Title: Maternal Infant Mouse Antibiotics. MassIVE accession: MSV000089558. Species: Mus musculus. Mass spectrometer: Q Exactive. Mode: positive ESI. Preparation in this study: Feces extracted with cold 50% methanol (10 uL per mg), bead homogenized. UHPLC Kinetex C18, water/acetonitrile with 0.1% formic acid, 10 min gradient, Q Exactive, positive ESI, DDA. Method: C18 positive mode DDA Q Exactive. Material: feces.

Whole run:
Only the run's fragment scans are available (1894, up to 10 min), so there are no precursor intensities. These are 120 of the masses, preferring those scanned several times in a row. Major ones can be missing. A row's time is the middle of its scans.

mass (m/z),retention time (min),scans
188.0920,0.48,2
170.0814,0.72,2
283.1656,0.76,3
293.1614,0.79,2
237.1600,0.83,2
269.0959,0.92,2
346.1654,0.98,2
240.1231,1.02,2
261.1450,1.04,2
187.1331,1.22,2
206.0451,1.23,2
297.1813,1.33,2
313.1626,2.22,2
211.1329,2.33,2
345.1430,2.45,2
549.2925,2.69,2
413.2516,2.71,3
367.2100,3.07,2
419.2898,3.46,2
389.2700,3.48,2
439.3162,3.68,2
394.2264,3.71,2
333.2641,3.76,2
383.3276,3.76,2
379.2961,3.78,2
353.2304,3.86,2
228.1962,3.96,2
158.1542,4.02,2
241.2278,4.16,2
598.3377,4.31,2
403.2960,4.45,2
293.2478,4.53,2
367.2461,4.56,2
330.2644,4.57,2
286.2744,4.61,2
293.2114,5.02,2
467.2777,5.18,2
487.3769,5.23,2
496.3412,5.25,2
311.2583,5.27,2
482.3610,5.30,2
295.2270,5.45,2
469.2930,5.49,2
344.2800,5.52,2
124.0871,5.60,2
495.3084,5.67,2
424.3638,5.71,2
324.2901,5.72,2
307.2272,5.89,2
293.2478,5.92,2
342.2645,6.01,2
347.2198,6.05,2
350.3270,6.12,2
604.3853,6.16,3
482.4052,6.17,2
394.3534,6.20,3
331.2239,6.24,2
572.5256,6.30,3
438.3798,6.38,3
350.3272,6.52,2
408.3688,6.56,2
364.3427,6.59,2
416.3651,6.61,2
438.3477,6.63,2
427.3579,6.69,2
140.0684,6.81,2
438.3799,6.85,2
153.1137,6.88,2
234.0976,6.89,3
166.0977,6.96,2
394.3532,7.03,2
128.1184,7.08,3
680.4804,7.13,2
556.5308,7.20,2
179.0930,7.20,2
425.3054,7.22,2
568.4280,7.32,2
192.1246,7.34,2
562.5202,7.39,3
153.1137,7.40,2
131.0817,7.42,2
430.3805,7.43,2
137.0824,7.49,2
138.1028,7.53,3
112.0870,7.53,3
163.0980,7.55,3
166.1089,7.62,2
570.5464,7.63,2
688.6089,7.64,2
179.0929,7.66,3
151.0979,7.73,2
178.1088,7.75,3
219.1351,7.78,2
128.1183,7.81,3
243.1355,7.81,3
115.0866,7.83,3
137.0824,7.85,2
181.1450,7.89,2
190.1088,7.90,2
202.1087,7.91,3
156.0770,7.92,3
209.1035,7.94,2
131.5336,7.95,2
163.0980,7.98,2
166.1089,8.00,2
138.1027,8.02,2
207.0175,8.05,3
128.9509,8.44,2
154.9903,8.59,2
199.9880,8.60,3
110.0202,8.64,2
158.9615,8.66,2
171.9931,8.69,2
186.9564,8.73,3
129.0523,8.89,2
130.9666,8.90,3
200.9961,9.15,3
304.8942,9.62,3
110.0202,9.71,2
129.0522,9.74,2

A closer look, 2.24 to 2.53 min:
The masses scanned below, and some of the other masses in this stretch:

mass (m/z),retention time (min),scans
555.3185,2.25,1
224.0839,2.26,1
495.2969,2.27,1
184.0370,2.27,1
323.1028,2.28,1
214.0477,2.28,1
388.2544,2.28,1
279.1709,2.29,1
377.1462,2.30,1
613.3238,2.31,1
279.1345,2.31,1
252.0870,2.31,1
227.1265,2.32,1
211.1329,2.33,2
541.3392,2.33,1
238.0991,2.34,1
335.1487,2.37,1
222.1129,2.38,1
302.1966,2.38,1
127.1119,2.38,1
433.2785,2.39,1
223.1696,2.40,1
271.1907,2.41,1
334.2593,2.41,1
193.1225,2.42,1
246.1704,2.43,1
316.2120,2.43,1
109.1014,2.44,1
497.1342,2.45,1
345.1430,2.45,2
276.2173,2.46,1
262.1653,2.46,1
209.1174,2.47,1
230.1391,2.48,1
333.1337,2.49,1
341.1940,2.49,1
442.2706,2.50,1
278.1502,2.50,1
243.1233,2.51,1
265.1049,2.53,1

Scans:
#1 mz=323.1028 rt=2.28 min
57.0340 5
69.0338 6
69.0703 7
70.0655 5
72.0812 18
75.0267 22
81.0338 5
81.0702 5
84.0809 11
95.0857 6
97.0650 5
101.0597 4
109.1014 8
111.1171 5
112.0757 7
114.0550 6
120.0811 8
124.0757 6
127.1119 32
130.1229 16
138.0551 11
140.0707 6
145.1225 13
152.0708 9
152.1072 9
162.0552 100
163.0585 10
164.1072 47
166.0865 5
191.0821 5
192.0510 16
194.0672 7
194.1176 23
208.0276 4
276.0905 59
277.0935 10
The ion at 162.0552 would be the monomer if this is a proton-bound dimer. Ranked ion formulas (unconfirmed): C18H15N2O4+, score 0.88. If right, neutral C18H14N2O4, [M+H]+. Assuming C18H15N2O4+: assigned ions: 191.0821 C10H11N2O2+, 162.0552 C9H8NO2+, 152.0708 C8H10NO2+, 138.0551 C7H8NO2+, 120.0811 C8H10N+, 114.0550 C5H8NO2+, 97.0650 C6H9O+, 81.0702 C6H9+, 81.0338 C5H5O+, 70.0655 C4H8N+, 69.0338 C4H5O+, 57.0340 C3H5O+.

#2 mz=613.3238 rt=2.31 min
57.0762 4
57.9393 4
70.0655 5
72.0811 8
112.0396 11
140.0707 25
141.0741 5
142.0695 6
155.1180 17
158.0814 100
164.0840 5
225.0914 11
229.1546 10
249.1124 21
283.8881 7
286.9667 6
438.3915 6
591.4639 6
Ranked ion formulas (unconfirmed): C32H45N4O8+, score 0.14. Small ions: 158.0814 C7H12NO3+, 155.1180 C8H15N2O+, 140.0707 C7H10NO2+, 112.0396 C5H6NO2+, 72.0811 C4H10N+.

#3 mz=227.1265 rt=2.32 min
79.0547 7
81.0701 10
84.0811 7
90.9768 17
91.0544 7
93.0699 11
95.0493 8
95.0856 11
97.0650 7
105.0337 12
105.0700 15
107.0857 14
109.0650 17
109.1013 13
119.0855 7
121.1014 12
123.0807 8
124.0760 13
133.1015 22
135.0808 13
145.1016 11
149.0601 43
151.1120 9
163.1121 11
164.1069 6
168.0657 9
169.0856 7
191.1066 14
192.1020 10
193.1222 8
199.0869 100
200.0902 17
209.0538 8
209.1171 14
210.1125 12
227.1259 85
Tentative composition C10H20NaO4+. The call may need more than this one scan.

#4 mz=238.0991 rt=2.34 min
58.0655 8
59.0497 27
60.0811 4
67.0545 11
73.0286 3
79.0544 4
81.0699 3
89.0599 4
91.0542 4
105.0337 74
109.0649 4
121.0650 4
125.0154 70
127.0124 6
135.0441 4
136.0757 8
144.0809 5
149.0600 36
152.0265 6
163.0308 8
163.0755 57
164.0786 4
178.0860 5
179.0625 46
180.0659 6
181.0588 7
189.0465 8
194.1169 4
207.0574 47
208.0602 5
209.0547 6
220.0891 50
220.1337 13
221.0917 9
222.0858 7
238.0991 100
[M+H]+ of C13H16ClNO; a weak lead is Ketamine, CNC1(c2ccccc2Cl)CCCCC1=O or something close to it. Confidence 0.69.
Peak assignments: 58.0655 C3H8N+; 59.0497 C3H7O+; 60.0811 C3H10N+; 67.0545 C5H7+; 79.0544 C6H7+; 81.0699 C6H9+; 91.0542 C7H7+; 105.0337 C7H5O+; 109.0649 C7H9O+; 121.0650 C8H9O+; 125.0154 C7H6Cl+; 136.0757 C8H10NO+; 144.0809 C10H10N+ loss of C3H7ClO; 152.0265 C8H7ClN+ loss of C5H10O; 163.0308 C10H8Cl+ loss of C3H9NO; 179.0625 C11H12Cl+ loss of C2H5NO; 189.0465 C12H10Cl+; 207.0574 C12H12ClO+ loss of CH5N; 220.0891 C13H15ClN+ loss of H2O; 238.0991 precursor
Candidates for C13H16ClNO [M+H]+, with the chance of each: Ketamine, CNC1(c2ccccc2Cl)CCCCC1=O, p=0.25; 1-(2-chlorophenyl)-2-methyliminocyclohexan-1-ol, CN=C1CCCCC1(O)c1ccccc1Cl, p=0.04; something else, p=0.71

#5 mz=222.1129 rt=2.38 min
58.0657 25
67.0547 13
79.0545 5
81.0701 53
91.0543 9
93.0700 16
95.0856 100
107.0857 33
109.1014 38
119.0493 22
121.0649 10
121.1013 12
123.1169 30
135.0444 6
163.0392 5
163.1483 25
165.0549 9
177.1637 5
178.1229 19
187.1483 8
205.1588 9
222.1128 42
Composition C12H16NO3+; not identified further. Confidence 1.00.
Peak assignments: 58.0657 C3H8N+; 67.0547 C5H7+; 79.0545 C6H7+; 81.0701 C6H9+; 91.0543 C7H7+; 93.0700 C7H9+; 95.0856 C7H11+; 107.0857 C8H11+; 109.1014 C8H13+; 119.0493 C8H7O+; 121.0649 C8H9O+; 121.1013 C9H13+; 123.1169 C9H15+ loss of C3HNO3; 135.0444 C8H7O2+ loss of C4H9NO; 163.0392 C9H7O3+ loss of C3H9N; 165.0549 C9H9O3+ loss of C3H7N; 178.1229 C11H16NO+ loss of CO2; 222.1128 precursor

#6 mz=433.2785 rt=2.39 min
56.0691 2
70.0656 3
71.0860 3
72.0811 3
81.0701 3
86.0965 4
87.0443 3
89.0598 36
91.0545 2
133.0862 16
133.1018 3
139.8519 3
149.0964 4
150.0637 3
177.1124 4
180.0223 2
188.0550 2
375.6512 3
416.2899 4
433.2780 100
Small ions: 149.0964 C10H13O+, 133.1018 C10H13+, 133.0862 C6H13O3+, 91.0545 C7H7+, 89.0598 C4H9O2+, 87.0443 C4H7O2+, 86.0965 C5H12N+, 81.0701 C6H9+, 72.0811 C4H10N+, 71.0860 C5H11+, 70.0656 C4H8N+. Possible markers: 133.0862 (polyethylene glycol unit), 89.0598 (polyethylene glycol unit).

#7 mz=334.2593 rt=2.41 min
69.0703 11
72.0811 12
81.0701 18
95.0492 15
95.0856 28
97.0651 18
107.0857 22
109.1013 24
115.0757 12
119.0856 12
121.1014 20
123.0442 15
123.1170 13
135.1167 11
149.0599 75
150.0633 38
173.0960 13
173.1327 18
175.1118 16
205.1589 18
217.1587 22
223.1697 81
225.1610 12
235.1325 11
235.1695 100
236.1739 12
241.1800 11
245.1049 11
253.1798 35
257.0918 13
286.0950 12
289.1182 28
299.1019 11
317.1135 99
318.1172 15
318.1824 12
Small ions: 123.1170 C9H15+, 123.0442 C7H7O2+, 121.1014 C9H13+, 119.0856 C9H11+, 115.0757 C6H11O2+, 109.1013 C8H13+, 107.0857 C8H11+, 97.0651 C6H9O+, 95.0856 C7H11+, 95.0492 C6H7O+, 81.0701 C6H9+, 72.0811 C4H10N+, 69.0703 C5H9+.

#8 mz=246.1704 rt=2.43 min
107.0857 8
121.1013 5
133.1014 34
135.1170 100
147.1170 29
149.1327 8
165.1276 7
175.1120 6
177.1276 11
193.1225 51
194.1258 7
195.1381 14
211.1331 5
Likely formula C12H20O4 ([M+NH4]+, ion C12H24NO4+). Confidence 0.84.
Peak assignments: 107.0857 C8H11+; 121.1013 C9H13+; 133.1014 C10H13+; 135.1170 C10H15+; 147.1170 C11H15+; 149.1327 C11H17+; 165.1276 C11H17O+; 175.1120 C12H15O+; 193.1225 C12H17O2+ loss of 2 H2O + NH3; 211.1331 C12H19O3+ loss of H2O + NH3

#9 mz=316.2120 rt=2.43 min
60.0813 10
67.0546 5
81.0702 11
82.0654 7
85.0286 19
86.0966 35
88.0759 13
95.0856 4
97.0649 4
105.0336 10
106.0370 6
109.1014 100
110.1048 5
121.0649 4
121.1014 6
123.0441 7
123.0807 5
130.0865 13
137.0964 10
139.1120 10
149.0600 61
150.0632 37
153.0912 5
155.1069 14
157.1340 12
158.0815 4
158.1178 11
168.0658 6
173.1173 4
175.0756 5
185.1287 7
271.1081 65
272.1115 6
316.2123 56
Tentatively the lipid CAR 9:1;O (C16H29NO5, [M+H]+). Confidence 0.57.
Peak assignments: 60.0813 C3H10N+; 67.0546 C5H7+; 81.0702 C6H9+; 82.0654 C5H8N+; 85.0286 C4H5O2+; 86.0966 C5H12N+; 88.0759 C4H10NO+; 95.0856 C7H11+; 97.0649 C6H9O+; 105.0336 C7H5O+; 109.1014 C8H13+; 121.0649 C8H9O+; 121.1014 C9H13+; 123.0441 C7H7O2+; 123.0807 C8H11O+; 130.0865 C6H12NO2+; 137.0964 C9H13O+; 139.1120 C9H15O+; 149.0600 C9H9O2+; 153.0912 C9H13O2+; 155.1069 C9H15O2+; 158.0815 C7H12NO3+; 158.1178 C8H16NO2+; 168.0658 C8H10NO3+; 173.1173 C9H17O3+; 316.2123 precursor

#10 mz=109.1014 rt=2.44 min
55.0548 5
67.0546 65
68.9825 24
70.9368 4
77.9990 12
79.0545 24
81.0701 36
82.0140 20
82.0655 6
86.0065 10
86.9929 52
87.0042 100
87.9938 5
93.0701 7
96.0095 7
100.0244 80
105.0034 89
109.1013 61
Composition C8H13+; not identified further. This ion alone may not settle the call. Much of the strong signal is not assigned to this ion.

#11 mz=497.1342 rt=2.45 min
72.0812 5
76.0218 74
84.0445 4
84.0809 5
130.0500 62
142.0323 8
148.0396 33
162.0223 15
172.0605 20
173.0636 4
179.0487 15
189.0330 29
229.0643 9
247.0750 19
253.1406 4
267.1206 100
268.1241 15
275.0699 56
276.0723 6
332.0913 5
Likely formula C20H24N4O9S ([M+H]+, ion C20H25N4O9S+). Confidence 0.76. Class: Carboxylic acids and derivatives.
Peak assignments: 72.0812 C4H10N+; 76.0218 C2H6NS+; 84.0445 C4H6NO+; 84.0809 C5H10N+; 130.0500 C5H8NO3+; 142.0323 C6H8NOS+; 148.0396 C8H6NO2+; 162.0223 C5H8NO3S+; 172.0605 C7H10NO4+; 267.1206 C18H19S+; 332.0913 C12H18N3O6S+

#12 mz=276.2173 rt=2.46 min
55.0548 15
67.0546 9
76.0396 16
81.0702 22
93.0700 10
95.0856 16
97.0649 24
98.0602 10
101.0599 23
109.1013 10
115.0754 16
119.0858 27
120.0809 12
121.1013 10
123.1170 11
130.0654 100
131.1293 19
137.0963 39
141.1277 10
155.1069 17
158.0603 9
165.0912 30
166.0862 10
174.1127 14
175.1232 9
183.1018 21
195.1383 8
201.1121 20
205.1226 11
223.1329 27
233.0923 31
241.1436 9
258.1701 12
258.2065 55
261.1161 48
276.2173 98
Tentative composition C14H30NO4+.

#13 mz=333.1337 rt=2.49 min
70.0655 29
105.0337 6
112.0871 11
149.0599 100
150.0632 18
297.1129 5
Small ions: 112.0871 C5H10N3+, 70.0655 C4H8N+. Possible markers: 70.0655 (proline immonium).

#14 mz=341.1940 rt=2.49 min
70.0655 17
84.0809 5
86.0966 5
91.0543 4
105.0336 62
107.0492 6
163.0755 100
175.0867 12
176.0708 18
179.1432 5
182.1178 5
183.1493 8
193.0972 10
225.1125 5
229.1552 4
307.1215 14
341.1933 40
Small ions: 107.0492 C7H7O+, 86.0966 C5H12N+, 70.0655 C4H8N+. Possible markers: 70.0655 (proline immonium).

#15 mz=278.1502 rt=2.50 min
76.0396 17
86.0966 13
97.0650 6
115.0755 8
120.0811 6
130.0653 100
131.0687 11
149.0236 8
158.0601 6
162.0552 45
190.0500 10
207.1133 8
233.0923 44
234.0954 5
Ranked ion formulas (unconfirmed): C14H20N3O3+, score 0.74. If right, neutral C14H19N3O3, [M+H]+. Assuming C14H20N3O3+: peaks explained: 233.0923 C12H13N2O3+, 207.1133 C11H15N2O2+, 190.0500 C10H8NO3+, 162.0552 C9H8NO2+, 158.0601 C10H8NO+, 149.0236 C8H5O3+, 130.0653 C9H8N+, 120.0811 C8H10N+, 115.0755 C6H11O2+, 97.0650 C6H9O+, 86.0966 C5H12N+, 76.0396 C2H6NO2+. Neutral losses: C2H7N to 233.0923.

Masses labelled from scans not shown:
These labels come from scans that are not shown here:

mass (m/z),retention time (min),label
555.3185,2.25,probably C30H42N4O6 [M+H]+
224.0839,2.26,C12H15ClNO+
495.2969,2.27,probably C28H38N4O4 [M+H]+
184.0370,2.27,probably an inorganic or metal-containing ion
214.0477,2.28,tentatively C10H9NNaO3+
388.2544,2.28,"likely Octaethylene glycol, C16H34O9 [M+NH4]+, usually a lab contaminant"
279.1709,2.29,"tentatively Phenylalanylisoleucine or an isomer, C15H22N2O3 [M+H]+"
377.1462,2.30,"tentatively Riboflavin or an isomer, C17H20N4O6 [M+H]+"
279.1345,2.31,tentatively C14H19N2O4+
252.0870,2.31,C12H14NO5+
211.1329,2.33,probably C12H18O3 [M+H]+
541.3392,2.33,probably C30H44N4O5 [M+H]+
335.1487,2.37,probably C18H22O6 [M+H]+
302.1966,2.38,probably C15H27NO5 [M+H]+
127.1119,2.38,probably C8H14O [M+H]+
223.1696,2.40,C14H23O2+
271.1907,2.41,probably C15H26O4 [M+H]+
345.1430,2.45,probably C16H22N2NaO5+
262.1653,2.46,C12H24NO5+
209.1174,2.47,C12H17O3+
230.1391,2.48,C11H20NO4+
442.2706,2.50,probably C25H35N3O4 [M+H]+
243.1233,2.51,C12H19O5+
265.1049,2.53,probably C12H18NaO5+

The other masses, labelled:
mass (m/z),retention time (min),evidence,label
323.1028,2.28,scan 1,unknown
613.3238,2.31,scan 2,unknown
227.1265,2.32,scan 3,tentatively C10H20NaO4+
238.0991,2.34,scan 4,"tentatively Ketamine or an isomer, C13H16ClNO [M+H]+"
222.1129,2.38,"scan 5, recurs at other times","C12H16NO3+ (perhaps background, or a peak's tail)"
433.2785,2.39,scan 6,unknown
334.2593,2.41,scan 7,unknown
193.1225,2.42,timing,probably [M+H-2H2O]+ of the molecule that gives 246.1704 (C12H20O4)
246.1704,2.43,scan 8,probably C12H20O4 [M+NH4]+
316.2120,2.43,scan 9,"tentatively CAR 9:1;O, C16H29NO5 [M+H]+"
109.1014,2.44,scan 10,probably C8H13+ (the spectrum may be mixed)
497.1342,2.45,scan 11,probably C20H24N4O9S [M+H]+
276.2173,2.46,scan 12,tentatively C14H30NO4+
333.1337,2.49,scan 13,unknown
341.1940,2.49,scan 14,unknown
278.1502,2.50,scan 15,unknown

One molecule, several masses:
- At 2.43 min, 2 masses probably come from one molecule, C12H20O4: 246.1704 [M+NH4]+ and 193.1225 [M+H-2H2O]+.